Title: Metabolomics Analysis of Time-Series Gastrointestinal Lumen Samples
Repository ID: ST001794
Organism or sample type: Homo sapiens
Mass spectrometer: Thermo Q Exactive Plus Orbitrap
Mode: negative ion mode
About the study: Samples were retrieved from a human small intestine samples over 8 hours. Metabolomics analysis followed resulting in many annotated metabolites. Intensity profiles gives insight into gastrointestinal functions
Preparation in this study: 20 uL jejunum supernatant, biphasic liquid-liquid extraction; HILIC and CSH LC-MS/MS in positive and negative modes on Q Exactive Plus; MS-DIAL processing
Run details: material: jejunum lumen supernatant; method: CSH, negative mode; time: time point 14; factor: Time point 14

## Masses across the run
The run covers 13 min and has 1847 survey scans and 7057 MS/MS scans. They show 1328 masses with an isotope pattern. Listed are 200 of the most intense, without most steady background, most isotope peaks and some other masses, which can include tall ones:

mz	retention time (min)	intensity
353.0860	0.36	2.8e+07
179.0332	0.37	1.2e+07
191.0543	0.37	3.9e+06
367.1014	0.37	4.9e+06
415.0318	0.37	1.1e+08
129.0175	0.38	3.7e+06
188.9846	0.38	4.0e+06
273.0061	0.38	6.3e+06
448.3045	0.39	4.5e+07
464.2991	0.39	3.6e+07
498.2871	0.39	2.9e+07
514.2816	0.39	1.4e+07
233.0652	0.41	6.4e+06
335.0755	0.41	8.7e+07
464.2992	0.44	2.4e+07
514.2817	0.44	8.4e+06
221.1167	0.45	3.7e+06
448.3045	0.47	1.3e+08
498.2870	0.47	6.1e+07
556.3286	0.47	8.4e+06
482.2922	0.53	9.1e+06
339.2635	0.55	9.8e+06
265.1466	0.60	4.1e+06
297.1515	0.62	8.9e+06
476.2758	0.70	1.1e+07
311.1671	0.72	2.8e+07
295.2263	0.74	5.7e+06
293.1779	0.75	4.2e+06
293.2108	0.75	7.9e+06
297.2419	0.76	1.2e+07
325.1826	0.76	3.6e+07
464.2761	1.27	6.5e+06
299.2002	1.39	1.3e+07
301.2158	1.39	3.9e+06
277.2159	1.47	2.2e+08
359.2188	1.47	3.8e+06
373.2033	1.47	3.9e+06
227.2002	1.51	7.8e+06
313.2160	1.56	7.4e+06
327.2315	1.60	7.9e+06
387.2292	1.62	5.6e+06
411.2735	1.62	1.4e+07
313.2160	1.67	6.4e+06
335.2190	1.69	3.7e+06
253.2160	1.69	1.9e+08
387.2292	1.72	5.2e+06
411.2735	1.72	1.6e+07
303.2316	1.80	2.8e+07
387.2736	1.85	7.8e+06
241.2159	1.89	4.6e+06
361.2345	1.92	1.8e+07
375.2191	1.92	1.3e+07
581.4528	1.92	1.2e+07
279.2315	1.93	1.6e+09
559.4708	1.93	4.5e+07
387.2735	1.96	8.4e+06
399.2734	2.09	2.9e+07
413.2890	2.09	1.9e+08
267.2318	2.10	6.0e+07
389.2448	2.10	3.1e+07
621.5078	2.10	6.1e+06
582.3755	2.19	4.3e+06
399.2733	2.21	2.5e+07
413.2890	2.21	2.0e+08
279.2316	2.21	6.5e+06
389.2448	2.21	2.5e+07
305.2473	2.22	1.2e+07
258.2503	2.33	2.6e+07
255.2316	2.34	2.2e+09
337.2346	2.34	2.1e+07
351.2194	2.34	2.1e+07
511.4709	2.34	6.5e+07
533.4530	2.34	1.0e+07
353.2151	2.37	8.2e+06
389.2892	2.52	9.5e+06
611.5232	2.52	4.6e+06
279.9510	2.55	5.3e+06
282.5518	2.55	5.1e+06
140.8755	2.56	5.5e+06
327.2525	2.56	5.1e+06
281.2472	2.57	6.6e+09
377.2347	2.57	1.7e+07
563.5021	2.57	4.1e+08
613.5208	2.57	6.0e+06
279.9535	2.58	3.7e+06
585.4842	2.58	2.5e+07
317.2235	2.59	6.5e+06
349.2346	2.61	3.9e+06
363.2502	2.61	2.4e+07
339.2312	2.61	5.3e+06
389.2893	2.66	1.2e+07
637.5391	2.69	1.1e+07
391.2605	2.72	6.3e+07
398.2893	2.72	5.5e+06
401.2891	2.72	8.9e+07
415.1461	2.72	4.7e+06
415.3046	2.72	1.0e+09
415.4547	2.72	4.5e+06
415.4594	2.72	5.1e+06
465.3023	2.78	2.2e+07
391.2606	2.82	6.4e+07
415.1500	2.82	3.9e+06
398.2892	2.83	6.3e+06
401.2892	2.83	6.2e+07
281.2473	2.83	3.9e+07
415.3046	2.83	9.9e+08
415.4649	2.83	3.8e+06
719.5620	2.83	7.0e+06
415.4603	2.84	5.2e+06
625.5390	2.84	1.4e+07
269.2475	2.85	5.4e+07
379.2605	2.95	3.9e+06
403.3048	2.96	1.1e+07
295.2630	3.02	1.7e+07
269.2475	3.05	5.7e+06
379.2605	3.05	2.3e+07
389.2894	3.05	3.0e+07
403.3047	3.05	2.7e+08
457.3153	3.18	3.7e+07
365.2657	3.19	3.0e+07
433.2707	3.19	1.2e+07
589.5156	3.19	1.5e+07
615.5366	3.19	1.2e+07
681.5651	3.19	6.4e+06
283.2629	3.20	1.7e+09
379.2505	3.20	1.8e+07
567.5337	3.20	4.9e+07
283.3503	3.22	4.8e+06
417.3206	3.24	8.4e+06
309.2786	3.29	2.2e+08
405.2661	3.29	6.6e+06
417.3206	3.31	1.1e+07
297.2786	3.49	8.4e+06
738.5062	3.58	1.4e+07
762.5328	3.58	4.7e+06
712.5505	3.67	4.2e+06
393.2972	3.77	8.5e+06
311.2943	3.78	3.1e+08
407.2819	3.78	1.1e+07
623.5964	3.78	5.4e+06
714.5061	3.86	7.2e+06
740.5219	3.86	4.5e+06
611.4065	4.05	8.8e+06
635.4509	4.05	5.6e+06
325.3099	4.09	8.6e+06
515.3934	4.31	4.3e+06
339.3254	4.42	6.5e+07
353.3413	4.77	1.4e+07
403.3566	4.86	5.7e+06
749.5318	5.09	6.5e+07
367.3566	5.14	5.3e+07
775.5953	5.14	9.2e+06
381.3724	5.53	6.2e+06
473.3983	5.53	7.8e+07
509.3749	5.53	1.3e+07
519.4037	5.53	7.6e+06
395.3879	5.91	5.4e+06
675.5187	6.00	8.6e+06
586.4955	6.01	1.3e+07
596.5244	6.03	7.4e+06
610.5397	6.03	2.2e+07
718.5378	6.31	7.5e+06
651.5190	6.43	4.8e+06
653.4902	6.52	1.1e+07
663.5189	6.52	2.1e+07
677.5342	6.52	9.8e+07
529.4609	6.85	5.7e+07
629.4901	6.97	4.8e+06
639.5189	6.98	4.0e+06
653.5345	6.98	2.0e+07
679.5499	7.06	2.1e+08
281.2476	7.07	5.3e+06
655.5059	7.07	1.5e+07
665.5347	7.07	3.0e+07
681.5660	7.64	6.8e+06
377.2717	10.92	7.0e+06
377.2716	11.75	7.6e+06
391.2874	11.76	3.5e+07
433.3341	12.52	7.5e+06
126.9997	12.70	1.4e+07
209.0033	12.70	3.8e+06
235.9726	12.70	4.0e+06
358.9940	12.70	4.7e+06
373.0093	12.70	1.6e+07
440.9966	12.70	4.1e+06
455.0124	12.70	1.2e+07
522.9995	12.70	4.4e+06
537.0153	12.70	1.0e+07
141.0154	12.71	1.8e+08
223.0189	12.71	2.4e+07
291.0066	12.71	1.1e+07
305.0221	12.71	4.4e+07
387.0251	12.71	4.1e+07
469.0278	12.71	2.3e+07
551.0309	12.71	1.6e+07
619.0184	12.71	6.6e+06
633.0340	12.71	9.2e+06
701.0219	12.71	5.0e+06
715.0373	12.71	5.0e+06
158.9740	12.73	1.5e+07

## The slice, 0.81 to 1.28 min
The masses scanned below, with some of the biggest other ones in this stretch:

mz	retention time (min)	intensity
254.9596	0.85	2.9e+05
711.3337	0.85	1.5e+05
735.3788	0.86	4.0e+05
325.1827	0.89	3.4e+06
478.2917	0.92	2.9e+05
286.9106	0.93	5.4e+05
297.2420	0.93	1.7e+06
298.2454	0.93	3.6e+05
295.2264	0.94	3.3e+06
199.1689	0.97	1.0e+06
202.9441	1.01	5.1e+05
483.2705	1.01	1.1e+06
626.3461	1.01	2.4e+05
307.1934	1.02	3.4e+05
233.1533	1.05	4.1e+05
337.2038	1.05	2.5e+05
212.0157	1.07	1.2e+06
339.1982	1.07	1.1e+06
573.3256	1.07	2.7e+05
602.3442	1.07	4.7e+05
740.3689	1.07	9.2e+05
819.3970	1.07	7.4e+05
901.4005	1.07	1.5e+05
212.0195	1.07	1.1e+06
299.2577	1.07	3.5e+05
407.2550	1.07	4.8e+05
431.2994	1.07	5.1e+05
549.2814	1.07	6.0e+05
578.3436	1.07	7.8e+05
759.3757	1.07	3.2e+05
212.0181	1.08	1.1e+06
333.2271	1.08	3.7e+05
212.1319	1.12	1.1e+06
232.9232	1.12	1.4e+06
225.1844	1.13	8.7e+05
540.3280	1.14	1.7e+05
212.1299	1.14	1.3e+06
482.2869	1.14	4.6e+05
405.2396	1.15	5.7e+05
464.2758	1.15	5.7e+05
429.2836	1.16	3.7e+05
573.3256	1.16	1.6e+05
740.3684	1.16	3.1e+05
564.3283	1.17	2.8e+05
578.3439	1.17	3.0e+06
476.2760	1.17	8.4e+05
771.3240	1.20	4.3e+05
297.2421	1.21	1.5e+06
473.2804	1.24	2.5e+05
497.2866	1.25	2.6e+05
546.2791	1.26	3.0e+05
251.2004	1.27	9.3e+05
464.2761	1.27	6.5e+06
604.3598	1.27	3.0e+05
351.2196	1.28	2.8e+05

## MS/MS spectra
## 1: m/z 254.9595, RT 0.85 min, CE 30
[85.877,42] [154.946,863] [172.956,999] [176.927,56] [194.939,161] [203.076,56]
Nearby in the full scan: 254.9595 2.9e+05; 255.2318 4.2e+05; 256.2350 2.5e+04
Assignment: Likely inorganic or metal-containing ion. Confidence 0.80. The spectrum may be mixed.

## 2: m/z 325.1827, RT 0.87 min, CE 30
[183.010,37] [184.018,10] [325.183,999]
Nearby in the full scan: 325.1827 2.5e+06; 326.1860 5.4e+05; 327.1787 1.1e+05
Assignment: C18H29O3S-; most likely C18H30O3S as [M-H]-. No structure assigned. Confidence 1.00.
Fragment ions: 183.010 C8H7O3S-; 184.018 C8H8O3S-•; 325.183 C18H29O3S- precursor
Candidates for C18H30O3S [M-H]-, with the chance of each: 4-dodecan-2-ylbenzenesulfonic acid, CCCCCCCCCCC(C)c1ccc(S(=O)(=O)O)cc1 0.18; 4-dodecan-3-ylbenzenesulfonic acid, CCCCCCCCCC(CC)c1ccc(S(=O)(=O)O)cc1 0.12; 4-dodecan-4-ylbenzenesulfonic acid, CCCCCCCCC(CCC)c1ccc(S(=O)(=O)O)cc1 0.05; 4-dodecan-5-ylbenzenesulfonic acid, CCCCCCCC(CCCC)c1ccc(S(=O)(=O)O)cc1 0.03; none of these 0.62

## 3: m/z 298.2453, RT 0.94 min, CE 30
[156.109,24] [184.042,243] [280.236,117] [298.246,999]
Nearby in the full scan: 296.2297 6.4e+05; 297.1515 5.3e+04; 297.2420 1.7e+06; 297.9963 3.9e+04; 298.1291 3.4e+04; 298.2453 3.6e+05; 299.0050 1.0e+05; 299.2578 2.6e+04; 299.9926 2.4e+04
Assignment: Tentative composition C18H33O3-. The selected precursor is its M+1 isotope peak.

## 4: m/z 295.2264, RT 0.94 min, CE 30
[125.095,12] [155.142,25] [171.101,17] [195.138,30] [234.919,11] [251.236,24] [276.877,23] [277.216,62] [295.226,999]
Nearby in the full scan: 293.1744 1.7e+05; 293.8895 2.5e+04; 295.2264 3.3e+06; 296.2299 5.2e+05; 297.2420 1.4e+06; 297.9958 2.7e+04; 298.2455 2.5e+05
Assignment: C18H31O3-; most likely C18H32O3 as [M-H]-. No structure assigned. Confidence 0.95. Likely class: Fatty Acyls.
Fragment ions: 125.095 C8H13O-; 155.142 C10H19O-; 171.101 C9H15O3-; 195.138 C12H19O2-; 251.236 C17H31O-; 277.216 C18H29O2-; 295.226 C18H31O3- precursor

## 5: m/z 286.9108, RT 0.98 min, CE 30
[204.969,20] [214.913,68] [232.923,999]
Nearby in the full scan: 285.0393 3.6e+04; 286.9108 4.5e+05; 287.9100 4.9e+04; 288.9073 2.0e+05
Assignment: Likely metal adduct ion. Confidence 0.62.

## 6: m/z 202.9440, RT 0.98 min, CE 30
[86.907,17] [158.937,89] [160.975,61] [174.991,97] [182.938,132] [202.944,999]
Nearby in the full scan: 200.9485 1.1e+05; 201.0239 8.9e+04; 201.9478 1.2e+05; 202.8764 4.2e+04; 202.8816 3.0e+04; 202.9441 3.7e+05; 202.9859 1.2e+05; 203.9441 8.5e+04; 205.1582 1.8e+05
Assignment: Likely inorganic or metal-containing ion. Confidence 0.80.

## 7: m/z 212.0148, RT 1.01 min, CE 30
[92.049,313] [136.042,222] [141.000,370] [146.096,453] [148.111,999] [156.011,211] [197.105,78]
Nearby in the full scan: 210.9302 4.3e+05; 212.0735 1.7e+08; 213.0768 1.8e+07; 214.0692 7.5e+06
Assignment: Not annotated. The spectrum may be mixed.

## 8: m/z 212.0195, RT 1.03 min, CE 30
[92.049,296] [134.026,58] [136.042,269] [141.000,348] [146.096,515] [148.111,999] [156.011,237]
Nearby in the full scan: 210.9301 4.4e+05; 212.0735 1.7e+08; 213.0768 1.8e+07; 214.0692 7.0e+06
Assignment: No confident match or formula. The spectrum may be mixed.

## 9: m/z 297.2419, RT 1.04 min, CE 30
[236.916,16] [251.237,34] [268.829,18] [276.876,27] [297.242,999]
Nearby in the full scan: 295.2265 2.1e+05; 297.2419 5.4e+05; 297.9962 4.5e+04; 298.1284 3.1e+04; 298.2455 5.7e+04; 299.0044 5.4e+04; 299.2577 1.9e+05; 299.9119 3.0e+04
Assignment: The ion is C18H33O3-.

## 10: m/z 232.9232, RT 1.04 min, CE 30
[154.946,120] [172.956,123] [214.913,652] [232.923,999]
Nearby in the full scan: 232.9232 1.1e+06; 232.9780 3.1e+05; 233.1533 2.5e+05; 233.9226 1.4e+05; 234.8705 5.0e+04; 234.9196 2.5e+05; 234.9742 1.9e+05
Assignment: Likely inorganic or metal-containing ion. Confidence 0.80.

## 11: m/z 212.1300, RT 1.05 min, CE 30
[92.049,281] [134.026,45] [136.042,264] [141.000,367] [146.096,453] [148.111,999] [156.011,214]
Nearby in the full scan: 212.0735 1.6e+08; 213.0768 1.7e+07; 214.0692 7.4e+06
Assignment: Not annotated. The spectrum may be mixed.

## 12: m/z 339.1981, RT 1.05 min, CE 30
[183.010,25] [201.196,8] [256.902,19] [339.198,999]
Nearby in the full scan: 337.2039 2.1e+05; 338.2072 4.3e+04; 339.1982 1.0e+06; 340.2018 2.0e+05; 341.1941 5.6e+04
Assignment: Tentative composition C19H31O3S-. A better scan would help confirm this.

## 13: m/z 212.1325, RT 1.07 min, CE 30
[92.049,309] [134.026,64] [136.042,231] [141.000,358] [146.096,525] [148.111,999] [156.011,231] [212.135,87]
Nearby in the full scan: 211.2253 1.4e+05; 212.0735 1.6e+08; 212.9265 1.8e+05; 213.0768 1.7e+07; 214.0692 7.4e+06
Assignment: Unknown. The spectrum may be mixed.

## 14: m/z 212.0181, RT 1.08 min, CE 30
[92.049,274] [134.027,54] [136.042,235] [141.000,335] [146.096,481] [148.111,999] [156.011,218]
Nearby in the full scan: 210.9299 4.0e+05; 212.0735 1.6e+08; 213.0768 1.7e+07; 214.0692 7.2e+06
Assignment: Unassigned. The spectrum may be mixed.

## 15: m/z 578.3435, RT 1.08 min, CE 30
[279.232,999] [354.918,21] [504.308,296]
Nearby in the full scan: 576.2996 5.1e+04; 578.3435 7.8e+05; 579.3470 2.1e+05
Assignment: A weak lead: LPC 18:2, C26H50NO7P, [M+CH3COO]-. A better scan would help confirm this. Confidence 0.63.
Fragment ions: 279.232 C18H31O2-; 504.308 C25H47NO7P-

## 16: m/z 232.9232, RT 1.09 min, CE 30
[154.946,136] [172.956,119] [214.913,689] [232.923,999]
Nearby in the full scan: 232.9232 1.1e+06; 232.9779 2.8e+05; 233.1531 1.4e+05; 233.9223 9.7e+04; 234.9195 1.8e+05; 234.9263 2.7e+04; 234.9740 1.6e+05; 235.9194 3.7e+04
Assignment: Likely inorganic or metal-containing ion. Confidence 0.80.

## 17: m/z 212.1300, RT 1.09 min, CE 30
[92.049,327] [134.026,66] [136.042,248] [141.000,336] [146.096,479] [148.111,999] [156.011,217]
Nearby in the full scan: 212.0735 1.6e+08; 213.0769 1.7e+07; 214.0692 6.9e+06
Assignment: Not annotated. The spectrum may be mixed.

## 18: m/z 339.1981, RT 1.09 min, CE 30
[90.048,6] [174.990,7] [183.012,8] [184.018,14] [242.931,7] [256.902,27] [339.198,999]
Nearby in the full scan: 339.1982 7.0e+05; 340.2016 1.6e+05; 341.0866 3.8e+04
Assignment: Tentative composition C19H31O3S-. A better scan would help confirm this.

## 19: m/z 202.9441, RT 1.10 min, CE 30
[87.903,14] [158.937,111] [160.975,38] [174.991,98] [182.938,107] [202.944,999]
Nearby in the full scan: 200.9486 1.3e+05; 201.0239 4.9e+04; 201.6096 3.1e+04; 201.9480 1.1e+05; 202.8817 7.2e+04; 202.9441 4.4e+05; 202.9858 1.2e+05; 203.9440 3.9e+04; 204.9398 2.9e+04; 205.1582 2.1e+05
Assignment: Likely inorganic or metal-containing ion. Confidence 0.80.

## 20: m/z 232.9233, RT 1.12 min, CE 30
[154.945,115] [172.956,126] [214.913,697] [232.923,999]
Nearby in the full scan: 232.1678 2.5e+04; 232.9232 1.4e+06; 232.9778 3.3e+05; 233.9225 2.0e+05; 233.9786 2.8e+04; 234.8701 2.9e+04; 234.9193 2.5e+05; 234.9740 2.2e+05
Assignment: Likely inorganic or metal-containing ion. Confidence 0.80.

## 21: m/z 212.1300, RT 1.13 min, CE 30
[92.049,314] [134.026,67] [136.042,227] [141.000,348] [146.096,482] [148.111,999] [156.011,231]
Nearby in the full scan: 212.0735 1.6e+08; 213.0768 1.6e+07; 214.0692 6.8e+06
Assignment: No confident match or formula. The spectrum may be mixed.

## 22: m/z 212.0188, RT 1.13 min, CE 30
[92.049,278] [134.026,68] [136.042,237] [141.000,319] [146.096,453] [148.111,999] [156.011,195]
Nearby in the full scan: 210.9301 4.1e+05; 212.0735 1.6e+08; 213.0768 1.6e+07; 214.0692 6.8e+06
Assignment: Unassigned. The spectrum may be mixed.

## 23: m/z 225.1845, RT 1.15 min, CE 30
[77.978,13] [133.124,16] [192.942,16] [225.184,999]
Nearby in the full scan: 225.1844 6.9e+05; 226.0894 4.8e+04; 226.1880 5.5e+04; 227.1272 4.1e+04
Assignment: Tentative composition C14H25O2-.

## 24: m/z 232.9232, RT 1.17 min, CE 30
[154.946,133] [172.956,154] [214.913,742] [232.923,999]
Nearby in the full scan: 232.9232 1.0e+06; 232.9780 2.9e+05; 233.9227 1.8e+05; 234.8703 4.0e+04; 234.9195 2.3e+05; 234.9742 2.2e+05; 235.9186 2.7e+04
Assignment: Likely inorganic or metal-containing ion. Confidence 0.80.

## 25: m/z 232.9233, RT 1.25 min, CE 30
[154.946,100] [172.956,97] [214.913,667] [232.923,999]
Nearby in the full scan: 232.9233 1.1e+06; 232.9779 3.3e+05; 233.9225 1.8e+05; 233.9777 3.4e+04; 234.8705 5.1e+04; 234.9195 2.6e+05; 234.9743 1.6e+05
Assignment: Likely inorganic or metal-containing ion. Confidence 0.80.

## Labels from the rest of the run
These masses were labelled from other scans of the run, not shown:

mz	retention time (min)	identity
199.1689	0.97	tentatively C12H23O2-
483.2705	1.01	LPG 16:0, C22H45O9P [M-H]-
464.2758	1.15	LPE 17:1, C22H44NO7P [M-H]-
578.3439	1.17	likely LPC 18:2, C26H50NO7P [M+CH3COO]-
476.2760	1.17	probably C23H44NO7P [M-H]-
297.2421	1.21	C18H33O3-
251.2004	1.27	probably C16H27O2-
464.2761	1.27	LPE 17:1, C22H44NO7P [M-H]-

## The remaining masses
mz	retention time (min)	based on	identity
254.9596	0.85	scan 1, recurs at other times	probably an inorganic or metal-containing ion (perhaps background, or a peak's tail)
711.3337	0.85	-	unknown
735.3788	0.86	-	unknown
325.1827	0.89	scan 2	probably C18H30O3S [M-H]-
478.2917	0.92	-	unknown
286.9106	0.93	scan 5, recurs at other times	probably a metal adduct ion (perhaps background, or a peak's tail)
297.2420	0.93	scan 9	probably C18H33O3-
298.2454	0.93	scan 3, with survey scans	probably an isotope peak of 297.2420
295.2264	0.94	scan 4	probably C18H32O3 [M-H]-
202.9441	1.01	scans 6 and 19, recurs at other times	probably an inorganic or metal-containing ion (perhaps background, or a peak's tail)
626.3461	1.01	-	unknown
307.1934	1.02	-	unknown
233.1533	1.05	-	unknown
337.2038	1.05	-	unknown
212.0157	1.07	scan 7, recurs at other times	unknown (perhaps background, or a peak's tail)
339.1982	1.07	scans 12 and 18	tentatively C19H31O3S-
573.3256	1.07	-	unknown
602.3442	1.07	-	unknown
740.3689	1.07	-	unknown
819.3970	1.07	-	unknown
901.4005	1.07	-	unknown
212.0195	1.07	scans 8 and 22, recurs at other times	unknown (perhaps background, or a peak's tail)
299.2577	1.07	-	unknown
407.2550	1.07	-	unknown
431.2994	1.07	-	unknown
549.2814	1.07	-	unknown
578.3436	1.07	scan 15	tentatively LPC 18:2, C26H50NO7P [M+CH3COO]-
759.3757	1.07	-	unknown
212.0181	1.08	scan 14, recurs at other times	unknown (perhaps background, or a peak's tail)
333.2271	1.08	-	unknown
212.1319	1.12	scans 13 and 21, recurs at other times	unknown (perhaps background, or a peak's tail)
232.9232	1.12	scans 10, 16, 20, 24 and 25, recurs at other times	probably an inorganic or metal-containing ion (perhaps background, or a peak's tail)
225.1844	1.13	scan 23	tentatively C14H25O2-
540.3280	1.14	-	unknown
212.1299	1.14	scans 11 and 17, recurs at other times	unknown (perhaps background, or a peak's tail)
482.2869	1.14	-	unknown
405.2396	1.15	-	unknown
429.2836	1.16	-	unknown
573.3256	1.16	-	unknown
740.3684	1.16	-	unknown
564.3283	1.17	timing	probably [M+HCOO]- of the molecule that gives 578.3439 (likely LPC 18:2)
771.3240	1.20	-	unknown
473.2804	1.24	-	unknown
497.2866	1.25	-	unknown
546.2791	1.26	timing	probably [M-H+CH3COONa]- of the molecule that gives 464.2761 (LPE 17:1)
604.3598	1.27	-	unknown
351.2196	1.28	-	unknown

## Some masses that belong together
- At 1.17 min, 2 masses probably come from one molecule, likely LPC 18:2 (C26H50NO7P): 578.3439 [M+CH3COO]- and 564.3283 [M+HCOO]-.
- At 1.27 min, 2 masses probably come from one molecule, LPE 17:1 (C22H44NO7P): 464.2761 [M-H]- and 546.2791 [M-H+CH3COONa]-.